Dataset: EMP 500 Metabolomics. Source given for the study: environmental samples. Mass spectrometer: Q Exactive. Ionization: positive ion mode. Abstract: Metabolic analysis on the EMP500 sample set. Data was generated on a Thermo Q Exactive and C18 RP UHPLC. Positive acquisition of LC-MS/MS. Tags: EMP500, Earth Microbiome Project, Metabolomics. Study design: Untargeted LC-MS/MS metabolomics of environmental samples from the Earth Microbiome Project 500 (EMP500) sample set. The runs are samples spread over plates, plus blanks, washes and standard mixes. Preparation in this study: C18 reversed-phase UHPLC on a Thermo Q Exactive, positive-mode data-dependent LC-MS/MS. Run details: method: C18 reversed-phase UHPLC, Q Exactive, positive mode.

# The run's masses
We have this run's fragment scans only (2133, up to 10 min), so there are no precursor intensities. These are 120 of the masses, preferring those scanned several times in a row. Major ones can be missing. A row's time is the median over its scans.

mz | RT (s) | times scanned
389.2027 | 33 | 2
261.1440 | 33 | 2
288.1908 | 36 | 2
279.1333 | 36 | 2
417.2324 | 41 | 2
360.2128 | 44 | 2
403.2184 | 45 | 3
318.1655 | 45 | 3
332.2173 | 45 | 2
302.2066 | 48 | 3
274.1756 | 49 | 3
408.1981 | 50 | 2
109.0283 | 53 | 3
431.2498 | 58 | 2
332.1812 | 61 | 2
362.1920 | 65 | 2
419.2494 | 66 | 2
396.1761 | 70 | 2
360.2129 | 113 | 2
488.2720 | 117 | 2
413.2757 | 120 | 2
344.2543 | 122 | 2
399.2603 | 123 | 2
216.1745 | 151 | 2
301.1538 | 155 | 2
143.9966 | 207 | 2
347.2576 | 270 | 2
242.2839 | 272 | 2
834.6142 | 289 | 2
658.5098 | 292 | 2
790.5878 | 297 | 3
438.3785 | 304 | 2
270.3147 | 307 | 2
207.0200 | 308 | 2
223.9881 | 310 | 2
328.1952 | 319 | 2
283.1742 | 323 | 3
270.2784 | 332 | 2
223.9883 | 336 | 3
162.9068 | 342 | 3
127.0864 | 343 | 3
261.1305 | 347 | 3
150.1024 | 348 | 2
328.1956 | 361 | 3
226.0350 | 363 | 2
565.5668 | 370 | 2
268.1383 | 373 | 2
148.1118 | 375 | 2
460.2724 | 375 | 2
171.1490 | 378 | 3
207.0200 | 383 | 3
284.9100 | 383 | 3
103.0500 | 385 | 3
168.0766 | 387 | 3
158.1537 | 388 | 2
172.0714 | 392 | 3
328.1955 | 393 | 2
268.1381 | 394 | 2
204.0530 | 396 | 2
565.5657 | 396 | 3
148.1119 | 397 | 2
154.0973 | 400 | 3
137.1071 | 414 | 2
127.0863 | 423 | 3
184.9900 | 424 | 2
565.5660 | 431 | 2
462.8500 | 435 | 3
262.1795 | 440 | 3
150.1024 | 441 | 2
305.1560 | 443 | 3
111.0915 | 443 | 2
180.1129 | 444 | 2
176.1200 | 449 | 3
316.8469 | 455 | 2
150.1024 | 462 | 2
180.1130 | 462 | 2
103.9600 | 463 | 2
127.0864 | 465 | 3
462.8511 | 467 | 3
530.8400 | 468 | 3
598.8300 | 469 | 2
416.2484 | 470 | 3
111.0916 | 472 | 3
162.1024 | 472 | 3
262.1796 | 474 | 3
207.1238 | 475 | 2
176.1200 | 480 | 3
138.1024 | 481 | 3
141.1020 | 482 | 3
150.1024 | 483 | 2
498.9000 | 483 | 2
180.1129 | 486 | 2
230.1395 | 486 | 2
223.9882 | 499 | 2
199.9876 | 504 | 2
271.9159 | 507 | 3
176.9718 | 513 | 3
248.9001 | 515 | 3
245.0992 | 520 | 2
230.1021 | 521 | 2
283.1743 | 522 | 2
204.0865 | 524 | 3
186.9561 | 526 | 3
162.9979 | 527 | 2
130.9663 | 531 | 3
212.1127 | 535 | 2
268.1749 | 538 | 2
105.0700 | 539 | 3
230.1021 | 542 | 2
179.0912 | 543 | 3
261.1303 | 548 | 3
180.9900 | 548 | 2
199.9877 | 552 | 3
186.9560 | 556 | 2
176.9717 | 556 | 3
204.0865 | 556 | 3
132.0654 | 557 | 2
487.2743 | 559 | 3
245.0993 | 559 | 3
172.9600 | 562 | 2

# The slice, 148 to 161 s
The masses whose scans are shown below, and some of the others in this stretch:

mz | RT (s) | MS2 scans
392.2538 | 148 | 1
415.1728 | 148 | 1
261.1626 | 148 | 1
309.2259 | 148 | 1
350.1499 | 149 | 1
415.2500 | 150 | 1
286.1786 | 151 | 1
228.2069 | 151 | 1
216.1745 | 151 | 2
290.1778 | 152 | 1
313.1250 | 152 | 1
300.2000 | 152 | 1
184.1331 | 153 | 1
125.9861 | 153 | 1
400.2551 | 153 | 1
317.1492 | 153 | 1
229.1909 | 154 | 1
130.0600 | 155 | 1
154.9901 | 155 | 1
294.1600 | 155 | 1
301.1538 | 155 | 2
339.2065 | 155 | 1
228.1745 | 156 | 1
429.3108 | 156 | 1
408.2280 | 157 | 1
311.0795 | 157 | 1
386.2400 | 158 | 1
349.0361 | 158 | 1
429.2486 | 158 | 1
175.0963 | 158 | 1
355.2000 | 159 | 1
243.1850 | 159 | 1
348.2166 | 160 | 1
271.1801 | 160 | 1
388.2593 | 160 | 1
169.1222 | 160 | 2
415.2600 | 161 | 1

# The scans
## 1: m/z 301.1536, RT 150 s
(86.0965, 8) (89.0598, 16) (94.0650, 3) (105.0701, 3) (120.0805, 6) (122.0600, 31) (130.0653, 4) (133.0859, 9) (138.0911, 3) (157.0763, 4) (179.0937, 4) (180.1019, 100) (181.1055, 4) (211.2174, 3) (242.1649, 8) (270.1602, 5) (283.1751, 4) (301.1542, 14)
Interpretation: Ion formula C17H21N2O3+; adduct and structure open.
Fragment ions:
  301.1542 = C17H21N2O3+ precursor
  180.1019 = C10H14NO2+
  157.0763 = C10H9N2+
  122.0600 = C7H8NO+
  120.0805 = C8H10N+
  86.0965 = C5H12N+

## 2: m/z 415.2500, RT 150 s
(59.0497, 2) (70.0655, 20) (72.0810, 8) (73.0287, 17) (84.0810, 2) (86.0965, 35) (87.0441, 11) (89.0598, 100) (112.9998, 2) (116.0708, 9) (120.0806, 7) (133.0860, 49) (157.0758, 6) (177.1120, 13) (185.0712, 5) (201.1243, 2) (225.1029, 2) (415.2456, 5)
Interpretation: By mass alone: 157.0758 C10H9N2+, 133.0860 C6H13O3+, 120.0806 C8H10N+, 116.0708 C5H10NO2+, 89.0598 C4H9O2+, 87.0441 C4H7O2+, 86.0965 C5H12N+, 73.0287 C3H5O2+, 72.0810 C4H10N+, 70.0655 C4H8N+. Possible markers: 133.0860 (polyethylene glycol unit), 89.0598 (polyethylene glycol unit), 86.0965 (leucine or isoleucine immonium).

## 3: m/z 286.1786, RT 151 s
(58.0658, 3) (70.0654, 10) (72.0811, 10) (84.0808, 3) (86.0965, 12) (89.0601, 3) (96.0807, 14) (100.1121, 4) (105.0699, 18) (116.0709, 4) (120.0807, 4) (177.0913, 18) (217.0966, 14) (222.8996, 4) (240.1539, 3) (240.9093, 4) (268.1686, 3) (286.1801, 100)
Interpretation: Tentative composition C18H24NO2+. Possibly formed in the source.
Fragment ions:
  286.1801 = C18H24NO2+ precursor
  268.1686 = C18H22NO+ (H2O lost)
  177.0913 = C11H13O2+
  120.0807 = C8H10N+
  116.0709 = C5H10NO2+
  105.0699 = C8H9+
  100.1121 = C6H14N+
  96.0807 = C6H10N+
  86.0965 = C5H12N+
  84.0808 = C5H10N+
  72.0811 = C4H10N+
  70.0654 = C4H8N+
  58.0658 = C3H8N+

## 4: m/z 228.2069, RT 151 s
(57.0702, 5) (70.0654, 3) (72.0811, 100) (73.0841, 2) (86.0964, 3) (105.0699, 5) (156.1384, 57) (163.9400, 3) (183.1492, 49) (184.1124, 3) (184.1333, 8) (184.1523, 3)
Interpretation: Tentative composition C12H26N3O+.
Fragment ions:
  183.1492 = C10H19N2O+ (C2H7N lost)
  156.1384 = C9H18NO+ (C3H8N2 lost)
  105.0699 = C8H9+
  72.0811 = C4H10N+
  57.0702 = C4H9+

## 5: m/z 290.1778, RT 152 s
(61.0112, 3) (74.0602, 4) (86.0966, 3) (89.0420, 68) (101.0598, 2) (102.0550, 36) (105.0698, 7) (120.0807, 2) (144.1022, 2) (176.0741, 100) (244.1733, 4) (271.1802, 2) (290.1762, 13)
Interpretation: Ion C14H28NO3S+; neutral C14H27NO3S, RDBE 2; structure open.
Fragment ions:
  290.1762 = C14H28NO3S+ precursor
  176.0741 = C7H14NO2S+
  105.0698 = C8H9+
  102.0550 = C4H8NO2+
  89.0420 = C4H9S+
  74.0602 = C3H8NO+

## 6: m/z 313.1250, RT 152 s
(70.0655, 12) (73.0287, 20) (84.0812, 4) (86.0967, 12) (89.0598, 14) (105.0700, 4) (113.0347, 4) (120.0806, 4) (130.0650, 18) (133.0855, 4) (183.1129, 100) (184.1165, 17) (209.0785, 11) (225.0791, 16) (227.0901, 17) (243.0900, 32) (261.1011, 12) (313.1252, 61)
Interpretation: By mass alone: 130.0650 C9H8N+, 89.0598 C4H9O2+, 86.0967 C5H12N+, 73.0287 C3H5O2+, 70.0655 C4H8N+. Possible markers: 130.0650 (indole methylene).

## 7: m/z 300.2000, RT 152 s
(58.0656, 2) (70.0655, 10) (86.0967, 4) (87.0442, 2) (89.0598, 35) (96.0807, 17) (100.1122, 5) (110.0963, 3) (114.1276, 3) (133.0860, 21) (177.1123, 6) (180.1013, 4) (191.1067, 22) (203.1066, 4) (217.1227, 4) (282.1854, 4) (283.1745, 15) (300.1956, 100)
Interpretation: Precursor loses NH3 to 283.1745. By mass alone: 114.1276 C7H16N+, 110.0963 C7H12N+, 100.1122 C6H14N+, 96.0807 C6H10N+, 89.0598 C4H9O2+, 87.0442 C4H7O2+, 86.0967 C5H12N+, 70.0655 C4H8N+, 58.0656 C3H8N+. Possible markers: 89.0598 (polyethylene glycol unit), 70.0655 (proline immonium).

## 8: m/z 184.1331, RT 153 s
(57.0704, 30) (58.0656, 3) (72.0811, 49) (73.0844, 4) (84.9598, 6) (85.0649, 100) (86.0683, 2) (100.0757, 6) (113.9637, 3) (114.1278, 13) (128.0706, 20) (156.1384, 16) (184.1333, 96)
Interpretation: Ion C10H18NO2+, likely [M+H]+ of C10H17NO2; structure open. This scan alone may not settle the call.
Fragment ions:
  184.1333 = C10H18NO2+ precursor
  156.1384 = C9H18NO+ (CO lost)
  128.0706 = C6H10NO2+ (C4H8 lost)
  114.1278 = C7H16N+ (C3H2O2 lost)
  100.0757 = C5H10NO+ (C5H8O lost)
  85.0649 = C5H9O+ (C5H9NO lost)
  72.0811 = C4H10N+
  57.0704 = C4H9+

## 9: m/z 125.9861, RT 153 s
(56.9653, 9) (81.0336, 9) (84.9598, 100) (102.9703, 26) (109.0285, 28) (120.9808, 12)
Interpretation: Reads as calcium adduct ion (CaC3H4NO2+).

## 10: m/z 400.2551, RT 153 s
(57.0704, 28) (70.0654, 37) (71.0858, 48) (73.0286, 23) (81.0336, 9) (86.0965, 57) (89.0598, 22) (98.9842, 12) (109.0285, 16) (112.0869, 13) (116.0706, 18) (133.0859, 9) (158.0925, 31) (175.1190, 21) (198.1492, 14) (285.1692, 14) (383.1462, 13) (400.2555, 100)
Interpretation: Tentative composition C18H34N5O5+. Another ion of the same compound would help confirm this.
Fragment ions:
  400.2555 = C18H34N5O5+ precursor
  285.1692 = C15H25O5+
  198.1492 = C11H20NO2+
  175.1190 = C6H15N4O2+
  158.0925 = C6H12N3O2+
  116.0706 = C5H10NO2+
  112.0869 = C5H10N3+
  109.0285 = C6H5O2+
  86.0965 = C5H12N+
  81.0336 = C5H5O+
  73.0286 = C3H5O2+
  71.0858 = C5H11+
  70.0654 = C4H8N+
  57.0704 = C4H9+

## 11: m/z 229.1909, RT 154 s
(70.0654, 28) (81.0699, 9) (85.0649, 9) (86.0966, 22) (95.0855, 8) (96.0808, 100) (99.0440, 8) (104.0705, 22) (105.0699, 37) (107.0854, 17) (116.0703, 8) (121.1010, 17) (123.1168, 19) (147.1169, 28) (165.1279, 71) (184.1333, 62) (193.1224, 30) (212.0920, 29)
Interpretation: Tentative composition C12H25N2O2+.
Fragment ions:
  184.1333 = C10H18NO2+ (C2H7N lost)
  165.1279 = C11H17O+
  147.1169 = C11H15+
  123.1168 = C9H15+
  121.1010 = C9H13+
  116.0703 = C5H10NO2+
  107.0854 = C8H11+
  105.0699 = C8H9+
  104.0705 = C4H10NO2+
  99.0440 = C5H7O2+
  96.0808 = C6H10N+
  95.0855 = C7H11+
  86.0966 = C5H12N+
  85.0649 = C5H9O+
  81.0699 = C6H9+
  70.0654 = C4H8N+

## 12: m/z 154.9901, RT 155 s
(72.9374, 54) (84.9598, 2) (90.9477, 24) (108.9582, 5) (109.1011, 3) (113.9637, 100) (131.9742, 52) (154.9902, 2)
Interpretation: Reads as inorganic or metal-containing ion.

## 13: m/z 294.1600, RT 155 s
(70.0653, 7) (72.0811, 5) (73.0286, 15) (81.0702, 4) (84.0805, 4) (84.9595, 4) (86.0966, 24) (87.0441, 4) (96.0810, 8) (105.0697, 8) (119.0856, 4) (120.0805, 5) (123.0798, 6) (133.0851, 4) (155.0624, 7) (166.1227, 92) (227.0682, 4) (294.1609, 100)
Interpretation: Tentative formulas, best first: C18H20N3O+ 0.89. Top candidate: [M+H]+ of C18H19N3O. Assuming C18H20N3O+: assigned ions: 166.1227 C10H16NO+, 123.0798 C8H11O+, 120.0805 C8H10N+, 119.0856 C9H11+, 105.0697 C8H9+, 96.0810 C6H10N+, 86.0966 C5H12N+, 84.0805 C5H10N+, 81.0702 C6H9+, 72.0811 C4H10N+, 70.0653 C4H8N+.

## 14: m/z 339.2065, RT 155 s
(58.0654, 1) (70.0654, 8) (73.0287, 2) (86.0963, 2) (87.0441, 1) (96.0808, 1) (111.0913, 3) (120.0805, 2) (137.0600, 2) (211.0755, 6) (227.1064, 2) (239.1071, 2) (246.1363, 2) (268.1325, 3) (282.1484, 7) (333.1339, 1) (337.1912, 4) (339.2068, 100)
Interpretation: Ion C21H27N2O2+, likely [M+H]+ of C21H26N2O2; structure open.
Fragment ions:
  339.2068 = C21H27N2O2+ precursor
  282.1484 = C18H20NO2+ (C3H7N lost)
  268.1325 = C17H18NO2+ (C4H9N lost)
  246.1363 = C14H18N2O2+•
  239.1071 = C16H15O2+
  227.1064 = C15H15O2+
  211.0755 = C14H11O2+
  137.0600 = C8H9O2+
  120.0805 = C8H10N+
  111.0913 = C6H11N2+
  96.0808 = C6H10N+
  87.0441 = C4H7O2+
  86.0963 = C5H12N+
  73.0287 = C3H5O2+
  70.0654 = C4H8N+
  58.0654 = C3H8N+

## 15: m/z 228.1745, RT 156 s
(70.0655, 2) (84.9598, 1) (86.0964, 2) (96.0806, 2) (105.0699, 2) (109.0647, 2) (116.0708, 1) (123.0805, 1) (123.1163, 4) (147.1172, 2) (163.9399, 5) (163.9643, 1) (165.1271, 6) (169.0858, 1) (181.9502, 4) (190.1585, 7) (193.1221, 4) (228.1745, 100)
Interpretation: Tentative composition C16H22N+.

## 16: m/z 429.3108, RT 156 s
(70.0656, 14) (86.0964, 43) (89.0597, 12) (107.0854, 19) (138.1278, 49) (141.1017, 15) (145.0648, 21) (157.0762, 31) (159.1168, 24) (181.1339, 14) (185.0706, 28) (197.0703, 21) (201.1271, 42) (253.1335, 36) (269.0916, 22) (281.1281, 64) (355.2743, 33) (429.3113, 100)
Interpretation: Tentative composition C26H41N2O3+. This scan alone may not settle the call.
Fragment ions:
  429.3113 = C26H41N2O3+ precursor
  355.2743 = C23H35N2O+ (C3H6O2 lost)
  201.1271 = C14H17O+
  197.0703 = C12H9N2O+
  185.0706 = C11H9N2O+
  181.1339 = C10H17N2O+
  159.1168 = C12H15+
  157.0762 = C10H9N2+
  145.0648 = C10H9O+
  141.1017 = C7H13N2O+
  138.1278 = C9H16N+
  107.0854 = C8H11+
  86.0964 = C5H12N+
  70.0656 = C4H8N+

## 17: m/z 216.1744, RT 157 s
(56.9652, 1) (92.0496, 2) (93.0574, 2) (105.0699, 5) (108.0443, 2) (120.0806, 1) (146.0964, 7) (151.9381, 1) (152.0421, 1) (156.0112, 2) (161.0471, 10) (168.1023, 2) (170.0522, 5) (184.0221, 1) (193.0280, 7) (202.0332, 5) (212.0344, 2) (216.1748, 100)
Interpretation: Tentative composition C15H22N+.

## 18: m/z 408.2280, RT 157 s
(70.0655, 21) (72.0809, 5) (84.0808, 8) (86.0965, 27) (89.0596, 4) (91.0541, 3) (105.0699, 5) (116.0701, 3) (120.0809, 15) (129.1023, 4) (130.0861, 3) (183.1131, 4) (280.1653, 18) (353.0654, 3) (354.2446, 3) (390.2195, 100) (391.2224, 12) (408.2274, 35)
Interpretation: Tentative composition C24H30N3O3+. Another ion of the same compound would help confirm this.
Fragment ions:
  408.2274 = C24H30N3O3+ precursor
  390.2195 = C24H28N3O2+ (H2O lost)
  280.1653 = C14H22N3O3+
  183.1131 = C9H15N2O2+
  120.0809 = C8H10N+
  105.0699 = C8H9+
  86.0965 = C5H12N+
  84.0808 = C5H10N+
  72.0809 = C4H10N+
  70.0655 = C4H8N+

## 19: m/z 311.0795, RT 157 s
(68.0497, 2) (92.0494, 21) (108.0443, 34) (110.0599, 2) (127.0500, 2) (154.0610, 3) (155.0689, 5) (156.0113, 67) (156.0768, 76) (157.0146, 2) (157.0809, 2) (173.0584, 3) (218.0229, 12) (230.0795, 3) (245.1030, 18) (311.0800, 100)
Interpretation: Neutral formula C12H14N4O4S ([M+H]+); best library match Sulfadimethoxine, SMILES c1(OC)nc(NS(=O)(=O)c2ccc(N)cc2)cc(OC)n1. Alternative with the same formula: Sulfadoxine (COc1ncnc(NS(=O)(=O)c2ccc(N)cc2)c1OC).
Fragment ions:
  311.0800 = C12H15N4O4S+ precursor
  245.1030 = C12H13N4O2+ (H2O2S lost)
  218.0229 = C6H8N3O4S+ (C6H7N lost)
  156.0768 = C6H10N3O2+
  156.0113 = C6H6NO2S+
  154.0610 = C6H8N3O2+
  127.0500 = C5H7N2O2+
  110.0599 = C6H8NO+
  108.0443 = C6H6NO+
  92.0494 = C6H6N+

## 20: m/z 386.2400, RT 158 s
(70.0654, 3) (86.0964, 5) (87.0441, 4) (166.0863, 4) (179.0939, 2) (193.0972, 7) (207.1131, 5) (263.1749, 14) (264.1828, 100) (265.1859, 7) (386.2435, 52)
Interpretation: No confident match or formula.

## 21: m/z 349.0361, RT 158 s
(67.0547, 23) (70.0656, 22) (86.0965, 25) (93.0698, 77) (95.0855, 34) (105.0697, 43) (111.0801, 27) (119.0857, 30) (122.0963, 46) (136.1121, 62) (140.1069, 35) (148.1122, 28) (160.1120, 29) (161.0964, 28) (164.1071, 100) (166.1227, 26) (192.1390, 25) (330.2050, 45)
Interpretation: Comes out with scan 19, and the two masses fit one molecule, C12H14N4O4S, as [M+H]+ there and [M+K]+ here. From this scan alone: By mass alone: 148.1122 C10H14N+, 136.1121 C9H14N+, 122.0963 C8H12N+, 119.0857 C9H11+, 105.0697 C8H9+, 95.0855 C7H11+, 93.0698 C7H9+, 86.0965 C5H12N+, 70.0656 C4H8N+, 67.0547 C5H7+. Possible markers: 86.0965 (leucine or isoleucine immonium), 70.0656 (proline immonium).

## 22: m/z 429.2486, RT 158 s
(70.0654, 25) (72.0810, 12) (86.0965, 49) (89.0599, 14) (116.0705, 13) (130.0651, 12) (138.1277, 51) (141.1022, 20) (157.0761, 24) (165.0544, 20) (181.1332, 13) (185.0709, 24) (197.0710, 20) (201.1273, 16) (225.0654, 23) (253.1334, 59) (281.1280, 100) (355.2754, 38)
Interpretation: Tentative composition C23H33N4O4+.
Fragment ions:
  281.1280 = C17H17N2O2+
  253.1334 = C16H17N2O+
  225.0654 = C13H9N2O2+
  201.1273 = C14H17O+
  197.0710 = C12H9N2O+
  185.0709 = C11H9N2O+
  181.1332 = C10H17N2O+
  165.0544 = C9H9O3+
  157.0761 = C10H9N2+
  141.1022 = C7H13N2O+
  138.1277 = C9H16N+
  130.0651 = C9H8N+
  116.0705 = C5H10NO2+
  86.0965 = C5H12N+
  72.0810 = C4H10N+
  70.0654 = C4H8N+

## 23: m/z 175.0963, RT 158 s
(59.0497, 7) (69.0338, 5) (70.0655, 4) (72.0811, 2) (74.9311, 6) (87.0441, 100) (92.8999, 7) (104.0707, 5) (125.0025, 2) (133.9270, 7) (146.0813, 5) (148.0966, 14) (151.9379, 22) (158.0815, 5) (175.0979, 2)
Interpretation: Ion C8H15O4+, likely [M+H]+ of C8H14O4; structure open.
Fragment ions:
  175.0979 = C8H15O4+ precursor
  87.0441 = C4H7O2+ (C4H8O2 lost)
  69.0338 = C4H5O+
  59.0497 = C3H7O+
Ranked candidates for C8H14O4 [M+H]+:
  Fructone, CCOC(=O)CC1(C)OCCO1 35%
  propyl 1,4-dioxane-2-carboxylate, CCCOC(=O)C1COCCO1 13%
  propan-2-yl 1,4-dioxane-2-carboxylate, CC(C)OC(=O)C1COCCO1 4%
  not listed 48%

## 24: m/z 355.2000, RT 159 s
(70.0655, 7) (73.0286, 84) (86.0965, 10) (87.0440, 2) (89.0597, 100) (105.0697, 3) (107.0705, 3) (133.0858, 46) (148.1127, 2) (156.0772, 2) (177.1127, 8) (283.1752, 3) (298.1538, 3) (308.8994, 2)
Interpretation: Tentative composition C21H27N2O3+. This scan alone may not settle the call.
Fragment ions:
  86.0965 = C5H12N+
  73.0286 = C3H5O2+
  70.0655 = C4H8N+

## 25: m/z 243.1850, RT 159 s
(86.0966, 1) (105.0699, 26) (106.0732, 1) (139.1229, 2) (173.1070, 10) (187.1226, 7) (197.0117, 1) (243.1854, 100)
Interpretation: Ion C16H23N2+, likely [M]+ of C16H23N2; structure open.
Fragment ions:
  243.1854 = C16H23N2+ precursor
  187.1226 = C12H15N2+ (C4H8 lost)
  173.1070 = C11H13N2+ (C5H10 lost)
  139.1229 = C8H15N2+
  105.0699 = C8H9+
Ranked candidates for C16H23N2 [M]+:
  CCCCCn1cc[n+](CCc2ccccc2)c1 (in silico) 16%
  not listed 84%

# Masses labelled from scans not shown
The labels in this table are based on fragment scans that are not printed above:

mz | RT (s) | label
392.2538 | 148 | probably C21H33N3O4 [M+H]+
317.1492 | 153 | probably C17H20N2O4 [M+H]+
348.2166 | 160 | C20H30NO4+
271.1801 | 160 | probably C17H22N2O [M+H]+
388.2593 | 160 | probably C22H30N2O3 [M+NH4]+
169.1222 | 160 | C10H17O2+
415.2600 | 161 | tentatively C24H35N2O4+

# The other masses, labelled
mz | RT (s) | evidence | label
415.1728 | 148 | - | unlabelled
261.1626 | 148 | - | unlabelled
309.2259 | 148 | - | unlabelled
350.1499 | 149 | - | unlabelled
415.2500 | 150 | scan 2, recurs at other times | unlabelled (perhaps background, or a peak's tail)
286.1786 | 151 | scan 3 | tentatively C18H24NO2+
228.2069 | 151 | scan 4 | tentatively C12H26N3O+
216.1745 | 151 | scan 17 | tentatively C15H22N+
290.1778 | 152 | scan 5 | C14H28NO3S+
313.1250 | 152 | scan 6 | unlabelled
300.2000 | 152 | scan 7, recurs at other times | unlabelled (perhaps background, or a peak's tail)
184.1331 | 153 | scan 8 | probably C10H17NO2 [M+H]+
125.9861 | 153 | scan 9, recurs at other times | probably a calcium adduct ion (perhaps background, or a peak's tail)
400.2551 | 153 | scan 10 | tentatively C18H34N5O5+
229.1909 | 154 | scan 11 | tentatively C12H25N2O2+
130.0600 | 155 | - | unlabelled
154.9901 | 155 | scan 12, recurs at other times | probably an inorganic or metal-containing ion (perhaps background, or a peak's tail)
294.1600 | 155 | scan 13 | unlabelled
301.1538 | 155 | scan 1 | C17H21N2O3+
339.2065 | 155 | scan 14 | probably C21H26N2O2 [M+H]+
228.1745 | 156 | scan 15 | tentatively C16H22N+
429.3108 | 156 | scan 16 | tentatively C26H41N2O3+
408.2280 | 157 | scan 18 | tentatively C24H30N3O3+
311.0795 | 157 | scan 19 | putatively Sulfadimethoxine or an isomer, C12H14N4O4S [M+H]+, often an added standard
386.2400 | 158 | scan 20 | unlabelled
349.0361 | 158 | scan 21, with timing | probably [M+K]+ of the molecule that gives 311.0795 (putatively Sulfadimethoxine or an isomer), often an added standard
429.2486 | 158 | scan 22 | tentatively C23H33N4O4+
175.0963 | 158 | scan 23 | probably C8H14O4 [M+H]+
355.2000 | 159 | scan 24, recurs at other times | tentatively C21H27N2O3+ (perhaps background, or a peak's tail)
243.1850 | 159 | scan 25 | probably C16H23N2 [M]+

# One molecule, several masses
- At 157 s, 2 masses probably come from one molecule, putatively Sulfadimethoxine or an isomer (C12H14N4O4S), often an added standard: 311.0795 [M+H]+ and 349.0361 [M+K]+.